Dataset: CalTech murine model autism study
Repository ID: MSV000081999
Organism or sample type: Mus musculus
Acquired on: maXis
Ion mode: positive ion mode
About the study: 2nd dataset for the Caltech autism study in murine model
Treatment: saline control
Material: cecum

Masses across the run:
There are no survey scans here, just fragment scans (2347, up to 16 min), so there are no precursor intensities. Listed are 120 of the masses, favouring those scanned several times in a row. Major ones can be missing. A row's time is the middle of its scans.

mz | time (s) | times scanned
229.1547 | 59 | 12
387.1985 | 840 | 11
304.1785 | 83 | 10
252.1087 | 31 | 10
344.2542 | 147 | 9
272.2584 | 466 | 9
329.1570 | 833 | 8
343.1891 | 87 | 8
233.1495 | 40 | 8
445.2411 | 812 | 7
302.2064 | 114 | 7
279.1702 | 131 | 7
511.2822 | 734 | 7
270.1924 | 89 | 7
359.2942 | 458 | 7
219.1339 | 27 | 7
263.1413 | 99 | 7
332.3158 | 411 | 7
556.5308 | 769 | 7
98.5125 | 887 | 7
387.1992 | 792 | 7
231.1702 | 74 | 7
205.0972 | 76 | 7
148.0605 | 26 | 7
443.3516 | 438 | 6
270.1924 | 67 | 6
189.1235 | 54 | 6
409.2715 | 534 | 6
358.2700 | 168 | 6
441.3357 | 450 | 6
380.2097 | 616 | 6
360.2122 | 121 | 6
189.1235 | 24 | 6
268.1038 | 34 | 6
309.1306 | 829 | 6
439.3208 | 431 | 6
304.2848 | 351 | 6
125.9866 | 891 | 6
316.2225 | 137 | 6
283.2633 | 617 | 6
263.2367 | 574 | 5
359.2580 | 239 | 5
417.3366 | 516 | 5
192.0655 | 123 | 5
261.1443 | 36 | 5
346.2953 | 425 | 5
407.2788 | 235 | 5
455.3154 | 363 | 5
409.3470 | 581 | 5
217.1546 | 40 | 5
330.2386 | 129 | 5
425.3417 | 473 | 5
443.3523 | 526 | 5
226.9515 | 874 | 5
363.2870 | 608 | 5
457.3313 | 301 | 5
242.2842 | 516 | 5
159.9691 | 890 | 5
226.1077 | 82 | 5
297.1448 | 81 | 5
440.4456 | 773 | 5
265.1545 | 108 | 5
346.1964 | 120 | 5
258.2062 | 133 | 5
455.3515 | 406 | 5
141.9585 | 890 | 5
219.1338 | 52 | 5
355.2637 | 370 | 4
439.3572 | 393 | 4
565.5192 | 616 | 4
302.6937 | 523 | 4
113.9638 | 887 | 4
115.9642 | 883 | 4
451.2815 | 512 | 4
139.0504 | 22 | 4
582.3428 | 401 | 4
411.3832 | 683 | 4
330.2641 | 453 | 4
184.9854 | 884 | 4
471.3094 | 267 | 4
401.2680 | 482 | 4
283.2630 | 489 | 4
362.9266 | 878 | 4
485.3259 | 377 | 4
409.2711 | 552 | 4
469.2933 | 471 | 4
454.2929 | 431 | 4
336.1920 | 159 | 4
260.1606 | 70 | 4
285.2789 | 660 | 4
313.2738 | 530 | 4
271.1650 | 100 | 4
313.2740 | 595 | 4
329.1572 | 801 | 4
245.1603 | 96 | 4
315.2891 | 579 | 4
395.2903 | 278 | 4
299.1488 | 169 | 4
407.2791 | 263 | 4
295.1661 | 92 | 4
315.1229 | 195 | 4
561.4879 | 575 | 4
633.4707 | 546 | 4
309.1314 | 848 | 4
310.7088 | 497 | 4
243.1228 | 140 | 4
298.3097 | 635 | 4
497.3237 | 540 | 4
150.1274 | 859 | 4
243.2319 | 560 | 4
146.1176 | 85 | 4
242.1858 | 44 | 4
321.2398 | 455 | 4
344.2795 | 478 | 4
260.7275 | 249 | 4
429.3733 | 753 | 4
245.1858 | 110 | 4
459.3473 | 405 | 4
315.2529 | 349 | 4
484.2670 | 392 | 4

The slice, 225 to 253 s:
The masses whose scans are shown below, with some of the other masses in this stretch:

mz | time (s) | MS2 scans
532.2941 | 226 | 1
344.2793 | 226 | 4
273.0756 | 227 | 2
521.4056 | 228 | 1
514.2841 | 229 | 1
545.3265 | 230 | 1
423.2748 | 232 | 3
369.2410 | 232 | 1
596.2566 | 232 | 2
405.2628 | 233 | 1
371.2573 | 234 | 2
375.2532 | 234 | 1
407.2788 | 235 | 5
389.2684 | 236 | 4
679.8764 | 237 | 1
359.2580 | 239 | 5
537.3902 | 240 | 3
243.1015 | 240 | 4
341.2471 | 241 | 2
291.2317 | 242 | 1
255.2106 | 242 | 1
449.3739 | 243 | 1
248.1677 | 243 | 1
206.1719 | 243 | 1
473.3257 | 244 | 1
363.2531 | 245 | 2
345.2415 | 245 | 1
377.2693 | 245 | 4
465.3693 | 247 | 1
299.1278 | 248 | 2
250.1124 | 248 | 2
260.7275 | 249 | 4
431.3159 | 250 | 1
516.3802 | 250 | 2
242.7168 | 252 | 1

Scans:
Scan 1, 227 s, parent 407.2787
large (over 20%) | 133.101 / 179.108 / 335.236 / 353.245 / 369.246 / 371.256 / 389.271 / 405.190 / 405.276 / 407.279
Small ions: 133.101 C10H13+.

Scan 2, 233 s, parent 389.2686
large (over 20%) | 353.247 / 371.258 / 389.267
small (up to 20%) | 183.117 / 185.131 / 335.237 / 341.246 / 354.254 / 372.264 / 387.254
Ion formula C24H37O4+; adduct and structure open. (p = 1.00). Class: Steroids and steroid derivatives.
Assigned peaks: 389.267 = C24H37O4+ (precursor); 371.258 = C24H35O3+ (loss of H2O); 353.247 = C24H33O2+ (loss of 2 H2O); 335.237 = C24H31O+ (loss of 3 H2O); 183.117 = C14H15+

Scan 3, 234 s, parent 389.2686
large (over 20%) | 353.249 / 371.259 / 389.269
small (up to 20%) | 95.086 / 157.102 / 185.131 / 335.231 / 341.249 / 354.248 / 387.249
Ion formula C24H37O4+; adduct and structure open. This scan alone may not settle the call. (p = 0.97).
Assigned peaks: 389.269 = C24H37O4+ (precursor); 371.259 = C24H35O3+ (loss of H2O); 157.102 = C12H13+; 95.086 = C7H11+
Chance of each structure for C24H36O4 [M+H]+: 3,12-Diketocholanic acid, CC(CCC(=O)O)C1CCC2C3CCC4CC(=O)CCC4(C)C3CC(=O)C12C, p=9%; 3beta-Hydroxy-11-oxo-5beta-chol-8-en-24-oic Acid, CC(CCC(=O)O)C1CCC2C3=C(C(=O)CC21C)C1(C)CCC(O)CC1CC3, p=4%; 3alpha-Hydroxy-15-oxo-5beta-chol-8-en-24-oic Acid, CC(CCC(=O)O)C1CC(=O)C2C3=C(CCC21C)C1(C)CCC(O)CC1CC3, p=3%; 3,11-Dioxo-5beta-cholan-24-oic Acid, CC(CCC(=O)O)C1CCC2C3CCC4CC(=O)CCC4(C)C3C(=O)CC12C, p=3%; other, p=81%

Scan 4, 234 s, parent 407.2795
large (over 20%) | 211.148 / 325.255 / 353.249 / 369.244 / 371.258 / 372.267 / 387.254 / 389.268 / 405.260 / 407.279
Likely formula C24H38O5 ([M+H]+, ion C24H39O5+).

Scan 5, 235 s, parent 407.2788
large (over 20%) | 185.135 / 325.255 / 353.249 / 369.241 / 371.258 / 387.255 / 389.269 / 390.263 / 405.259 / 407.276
Ion formula C24H39O5+; adduct and structure open.

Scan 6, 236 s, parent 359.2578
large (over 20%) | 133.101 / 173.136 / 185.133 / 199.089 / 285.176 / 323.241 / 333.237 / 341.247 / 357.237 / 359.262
Ion formula C23H35O3+; adduct and structure open. Much of the strong signal is not assigned to this ion.

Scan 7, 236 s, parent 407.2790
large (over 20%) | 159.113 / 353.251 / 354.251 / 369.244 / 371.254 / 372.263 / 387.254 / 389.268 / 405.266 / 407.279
Likely formula C24H38O5 ([M+H]+, ion C24H39O5+).

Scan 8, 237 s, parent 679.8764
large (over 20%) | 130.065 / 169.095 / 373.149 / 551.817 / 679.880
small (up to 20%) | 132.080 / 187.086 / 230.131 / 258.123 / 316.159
Small ions: 130.065 C9H8N+. Commonly read as 130.065 (indole methylene), though other structures fit.

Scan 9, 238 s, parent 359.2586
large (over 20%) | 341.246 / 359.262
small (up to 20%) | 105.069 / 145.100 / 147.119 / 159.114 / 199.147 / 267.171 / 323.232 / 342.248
Best ion formula, uncertain: C23H35O3+.

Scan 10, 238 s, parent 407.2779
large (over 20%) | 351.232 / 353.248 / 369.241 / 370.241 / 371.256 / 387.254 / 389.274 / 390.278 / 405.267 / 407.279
Ion formula C24H39O5+; adduct and structure open. This scan alone may not settle the call.

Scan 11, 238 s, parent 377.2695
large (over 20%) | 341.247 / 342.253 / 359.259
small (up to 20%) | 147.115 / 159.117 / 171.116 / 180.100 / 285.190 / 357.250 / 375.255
Best ion formula, uncertain: C23H37O4+. (p = 0.64).
Assigned peaks: 359.259 = C23H35O3+ (loss of H2O); 341.247 = C23H33O2+ (loss of 2 H2O); 171.116 = C13H15+; 159.117 = C12H15+

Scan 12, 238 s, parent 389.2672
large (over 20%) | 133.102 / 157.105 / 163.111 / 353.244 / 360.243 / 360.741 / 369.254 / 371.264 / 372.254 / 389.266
Small ions: 163.111 C11H15O+.

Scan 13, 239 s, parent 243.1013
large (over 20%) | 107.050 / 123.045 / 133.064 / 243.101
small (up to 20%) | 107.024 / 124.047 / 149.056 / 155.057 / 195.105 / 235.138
Likely formula C15H14O3 ([M+H]+, ion C15H15O3+). This scan alone may not settle the call. (p = 0.81).
Assigned peaks: 243.101 = C15H15O3+ (precursor); 133.064 = C9H9O+; 123.045 = C7H7O2+; 107.050 = C7H7O+
Chance of each structure for C15H14O3 [M+H]+: Equol, Oc1ccc(C2COc3cc(O)ccc3C2)cc1, p=31%; 3-(3-hydroxyphenyl)-3,4-dihydro-2H-1-benzopyran-7-ol, Oc1cccc(C2COc3cc(O)ccc3C2)c1, p=4%; other, p=65%

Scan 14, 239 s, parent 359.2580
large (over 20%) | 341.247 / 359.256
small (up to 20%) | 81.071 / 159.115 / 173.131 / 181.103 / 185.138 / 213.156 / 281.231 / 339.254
Neutral losses: H2O to 341.247. Candidate ion formulas, none certain: C23H35O3+, score 0.58. Under C23H35O3+: peaks explained: 341.247 C23H33O2+, 81.071 C6H9+.

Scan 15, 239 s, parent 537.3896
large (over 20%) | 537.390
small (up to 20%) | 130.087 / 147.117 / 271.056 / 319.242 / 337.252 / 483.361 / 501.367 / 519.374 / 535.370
Likely formula C30H52N2O6 ([M+H]+, ion C30H53N2O6+).

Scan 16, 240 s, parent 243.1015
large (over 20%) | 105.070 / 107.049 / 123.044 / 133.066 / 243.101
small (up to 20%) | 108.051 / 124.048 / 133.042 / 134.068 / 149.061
Likely formula C15H14O3 ([M+H]+, ion C15H15O3+). This scan alone may not settle the call. (p = 0.81).
Assigned peaks: 243.101 = C15H15O3+ (precursor); 133.066 = C9H9O+; 123.044 = C7H7O2+; 107.049 = C7H7O+; 105.070 = C8H9+
Chance of each structure for C15H14O3 [M+H]+: Equol, Oc1ccc(C2COc3cc(O)ccc3C2)cc1, p=31%; 3-(3-hydroxyphenyl)-3,4-dihydro-2H-1-benzopyran-7-ol, Oc1cccc(C2COc3cc(O)ccc3C2)c1, p=4%; other, p=65%

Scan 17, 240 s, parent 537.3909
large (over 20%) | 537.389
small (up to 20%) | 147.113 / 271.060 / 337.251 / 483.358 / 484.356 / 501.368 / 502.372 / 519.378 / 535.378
Likely formula C30H52N2O6 ([M+H]+, ion C30H53N2O6+).

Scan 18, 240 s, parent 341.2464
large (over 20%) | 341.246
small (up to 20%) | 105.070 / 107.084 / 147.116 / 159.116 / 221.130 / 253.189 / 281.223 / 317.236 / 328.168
Best ion formula, uncertain: C23H33O2+. This scan alone may not settle the call.

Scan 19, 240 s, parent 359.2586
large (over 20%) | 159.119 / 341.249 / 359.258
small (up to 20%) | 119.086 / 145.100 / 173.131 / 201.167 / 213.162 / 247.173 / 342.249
Ion formula C23H35O3+; adduct and structure open.

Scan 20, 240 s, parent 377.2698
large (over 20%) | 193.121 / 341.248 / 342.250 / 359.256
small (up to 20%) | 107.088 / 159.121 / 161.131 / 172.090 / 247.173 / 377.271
Best ion formula, uncertain: C23H37O4+. This scan alone may not settle the call.

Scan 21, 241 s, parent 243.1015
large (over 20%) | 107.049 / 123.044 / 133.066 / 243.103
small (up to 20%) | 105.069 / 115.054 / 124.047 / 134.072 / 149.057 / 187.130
Likely formula C15H14O3 ([M+H]+, ion C15H15O3+). This scan alone may not settle the call. (p = 0.86).
Assigned peaks: 243.103 = C15H15O3+ (precursor); 123.044 = C7H7O2+; 115.054 = C9H7+; 107.049 = C7H7O+; 105.069 = C8H9+
Chance of each structure for C15H14O3 [M+H]+: Equol, Oc1ccc(C2COc3cc(O)ccc3C2)cc1, p=39%; 3-(3-hydroxyphenyl)-3,4-dihydro-2H-1-benzopyran-7-ol, Oc1cccc(C2COc3cc(O)ccc3C2)c1, p=5%; other, p=56%

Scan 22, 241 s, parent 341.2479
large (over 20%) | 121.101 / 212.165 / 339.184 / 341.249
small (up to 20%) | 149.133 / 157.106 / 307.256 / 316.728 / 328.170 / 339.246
Best ion formula, uncertain: C23H33O2+. This scan alone may not settle the call. Much of the strong signal is not assigned to this ion.

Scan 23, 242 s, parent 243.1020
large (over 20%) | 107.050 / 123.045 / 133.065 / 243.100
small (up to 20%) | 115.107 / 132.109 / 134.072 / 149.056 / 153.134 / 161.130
Unknown.

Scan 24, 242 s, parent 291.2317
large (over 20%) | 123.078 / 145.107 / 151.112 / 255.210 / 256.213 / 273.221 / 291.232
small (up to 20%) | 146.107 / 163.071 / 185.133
Ion formula C19H31O2+; adduct and structure open. Much of the strong signal is not assigned to this ion.

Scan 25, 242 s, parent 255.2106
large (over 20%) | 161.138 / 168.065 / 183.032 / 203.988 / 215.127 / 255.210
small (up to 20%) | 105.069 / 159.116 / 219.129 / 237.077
Best ion formula, uncertain: C19H27+. Another ion of the same compound would help confirm this. Much of the strong signal is not assigned to this ion.

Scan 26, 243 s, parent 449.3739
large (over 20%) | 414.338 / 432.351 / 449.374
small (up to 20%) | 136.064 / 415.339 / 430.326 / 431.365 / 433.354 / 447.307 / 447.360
Ion formula C27H49N2O3+; adduct and structure open.

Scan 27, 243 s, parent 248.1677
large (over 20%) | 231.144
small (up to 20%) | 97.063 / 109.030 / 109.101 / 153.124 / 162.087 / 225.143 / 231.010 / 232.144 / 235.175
No annotation.

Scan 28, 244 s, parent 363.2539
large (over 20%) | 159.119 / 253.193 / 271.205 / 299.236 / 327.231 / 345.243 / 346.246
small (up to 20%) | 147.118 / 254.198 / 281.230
Likely formula C22H34O4 ([M+H]+, ion C22H35O4+). (p = 0.79). Class: Steroids and steroid derivatives. This scan alone may not settle the call.
Assigned peaks: 345.243 = C22H33O3+ (loss of H2O); 327.231 = C22H31O2+ (loss of 2 H2O); 299.236 = C21H31O+ (loss of CH2O2 + H2O); 271.205 = C19H27O+ (loss of C3H8O3)
Chance of each structure: Dinorhyocholic acid, CC(C(=O)O)C1CCC2C3C(O)C(O)C4CC(O)CCC4(C)C3CCC12C as [M+H-H2O]+, p=11%; CC1C(=O)OC2CC3C4CCC5CC(O)C(O)CC5(C)C4CCC3(C)C21 as [M+H]+, p=8%; CC(C(=O)O)C1CCC2C3CCC4CC(O)CCC4(C)C3C(=O)CC12C as [M+H]+, p=7%; Dinoravicholic acid, CC(C(=O)O)C1C(O)CC2C3C(O)CC4CC(O)CCC4(C)C3CCC21C as [M+H-H2O]+, p=6%; other, p=68%

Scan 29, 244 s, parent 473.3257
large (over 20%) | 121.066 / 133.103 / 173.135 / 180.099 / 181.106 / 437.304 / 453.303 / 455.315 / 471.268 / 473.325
Neutral losses: H2O to 455.315, 2 H2O to 437.304.

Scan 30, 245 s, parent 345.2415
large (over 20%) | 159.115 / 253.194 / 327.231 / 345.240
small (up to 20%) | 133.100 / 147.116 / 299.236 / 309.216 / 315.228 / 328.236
Comes out with scan 28, and the two masses fit one molecule, C22H34O4, as [M+H]+ there and [M+H-H2O]+ here. Going by this scan only: Neutral losses: H2O to 327.231, CH2O2 to 299.236. Small ions: 147.116 C11H15+.

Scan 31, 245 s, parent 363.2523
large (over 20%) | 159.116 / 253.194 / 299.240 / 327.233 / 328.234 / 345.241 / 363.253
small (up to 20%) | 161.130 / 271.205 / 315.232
Likely formula C22H34O4 ([M+H]+, ion C22H35O4+).

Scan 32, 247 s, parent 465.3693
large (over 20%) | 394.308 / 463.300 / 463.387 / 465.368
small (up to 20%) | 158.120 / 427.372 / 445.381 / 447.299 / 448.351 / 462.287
Ion formula C27H49N2O4+; adduct and structure open. This scan alone may not settle the call.

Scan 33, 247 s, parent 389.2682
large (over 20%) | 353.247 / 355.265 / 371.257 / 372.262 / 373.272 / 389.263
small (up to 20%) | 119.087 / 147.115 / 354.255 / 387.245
Neutral losses: H2O to 371.257, 2 H2O to 353.247.

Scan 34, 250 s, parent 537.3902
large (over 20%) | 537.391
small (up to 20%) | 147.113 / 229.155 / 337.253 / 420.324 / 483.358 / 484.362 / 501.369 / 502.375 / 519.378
Putatively Lys-CA (C30H52N2O6, [M+H]+): CC(CCC(=O)NC(CCCCN)C(=O)O)C1CCC2C3C(O)CC4CC(O)CCC4(C)C3CC(O)C12C.
Assigned peaks: 537.391 = C30H53N2O6+ (precursor); 519.378 = C30H51N2O5+ (loss of H2O); 502.375 = C30H50N2O4+•; 501.369 = C30H49N2O4+ (loss of 2 H2O); 483.358 = C30H47N2O3+ (loss of 3 H2O); 420.324 = C26H44O4+•; 229.155 = C11H21N2O3+; 147.113 = C6H15N2O2+

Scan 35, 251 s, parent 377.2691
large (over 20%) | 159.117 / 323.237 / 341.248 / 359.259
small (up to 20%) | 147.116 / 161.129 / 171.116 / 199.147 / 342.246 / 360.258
Ion formula C23H37O4+; adduct and structure open. (p = 0.99). Class: Steroids and steroid derivatives.
Assigned peaks: 359.259 = C23H35O3+ (loss of H2O); 341.248 = C23H33O2+ (loss of 2 H2O); 323.237 = C23H31O+ (loss of 3 H2O); 171.116 = C13H15+; 159.117 = C12H15+; 147.116 = C11H15+

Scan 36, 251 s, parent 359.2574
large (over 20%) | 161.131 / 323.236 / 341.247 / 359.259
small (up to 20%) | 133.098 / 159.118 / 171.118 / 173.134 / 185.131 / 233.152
Ion formula C23H35O3+; adduct and structure open. This scan alone may not settle the call. (p = 0.98).
Assigned peaks: 359.259 = C23H35O3+ (precursor); 341.247 = C23H33O2+ (loss of H2O); 323.236 = C23H31O+ (loss of 2 H2O); 171.118 = C13H15+

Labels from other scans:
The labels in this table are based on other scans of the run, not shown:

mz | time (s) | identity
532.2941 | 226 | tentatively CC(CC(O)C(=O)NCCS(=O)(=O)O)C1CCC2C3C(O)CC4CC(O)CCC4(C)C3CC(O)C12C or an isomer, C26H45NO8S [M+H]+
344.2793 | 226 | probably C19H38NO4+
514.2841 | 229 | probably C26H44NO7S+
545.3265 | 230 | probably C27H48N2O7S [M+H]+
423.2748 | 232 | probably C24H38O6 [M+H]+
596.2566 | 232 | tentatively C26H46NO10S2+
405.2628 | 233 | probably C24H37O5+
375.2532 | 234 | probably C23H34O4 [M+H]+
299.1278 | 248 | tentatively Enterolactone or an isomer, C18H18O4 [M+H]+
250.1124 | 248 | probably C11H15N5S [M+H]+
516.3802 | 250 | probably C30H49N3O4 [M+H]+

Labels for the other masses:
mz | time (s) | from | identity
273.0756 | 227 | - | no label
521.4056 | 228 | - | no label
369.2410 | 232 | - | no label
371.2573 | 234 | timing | probably [M+H-2H2O]+ of the molecule that gives 407.2788 (C24H38O5)
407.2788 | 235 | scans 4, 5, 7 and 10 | probably C24H38O5 [M+H]+
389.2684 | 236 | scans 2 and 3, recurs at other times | C24H37O4+ (perhaps background, or a peak's tail)
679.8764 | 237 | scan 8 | no label
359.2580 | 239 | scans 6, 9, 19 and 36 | probably C23H35O3+ (the spectrum may be mixed)
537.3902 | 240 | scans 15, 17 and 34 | putatively Lys-CA, C30H52N2O6 [M+H]+
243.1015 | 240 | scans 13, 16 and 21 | probably C15H14O3 [M+H]+
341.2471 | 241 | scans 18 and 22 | tentatively C23H33O2+
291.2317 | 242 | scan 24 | probably C19H31O2+ (the spectrum may be mixed)
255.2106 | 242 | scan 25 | tentatively C19H27+ (the spectrum may be mixed)
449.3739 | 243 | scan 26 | probably C27H49N2O3+
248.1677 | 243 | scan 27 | no label
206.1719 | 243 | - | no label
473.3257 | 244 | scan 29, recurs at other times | no label (perhaps background, or a peak's tail)
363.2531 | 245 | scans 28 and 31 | probably C22H34O4 [M+H]+
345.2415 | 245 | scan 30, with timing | probably [M+H-H2O]+ of the molecule that gives 363.2531 (C22H34O4)
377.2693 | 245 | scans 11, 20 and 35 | tentatively C23H37O4+
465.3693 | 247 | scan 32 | probably C27H49N2O4+
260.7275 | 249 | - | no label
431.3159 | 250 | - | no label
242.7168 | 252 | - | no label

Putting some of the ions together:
- At 235 s, 2 masses probably come from one molecule, C24H38O5: 407.2788 [M+H]+ and 371.2573 [M+H-2H2O]+.
- At 245 s, 2 masses probably come from one molecule, C22H34O4: 363.2531 [M+H]+ and 345.2415 [M+H-H2O]+.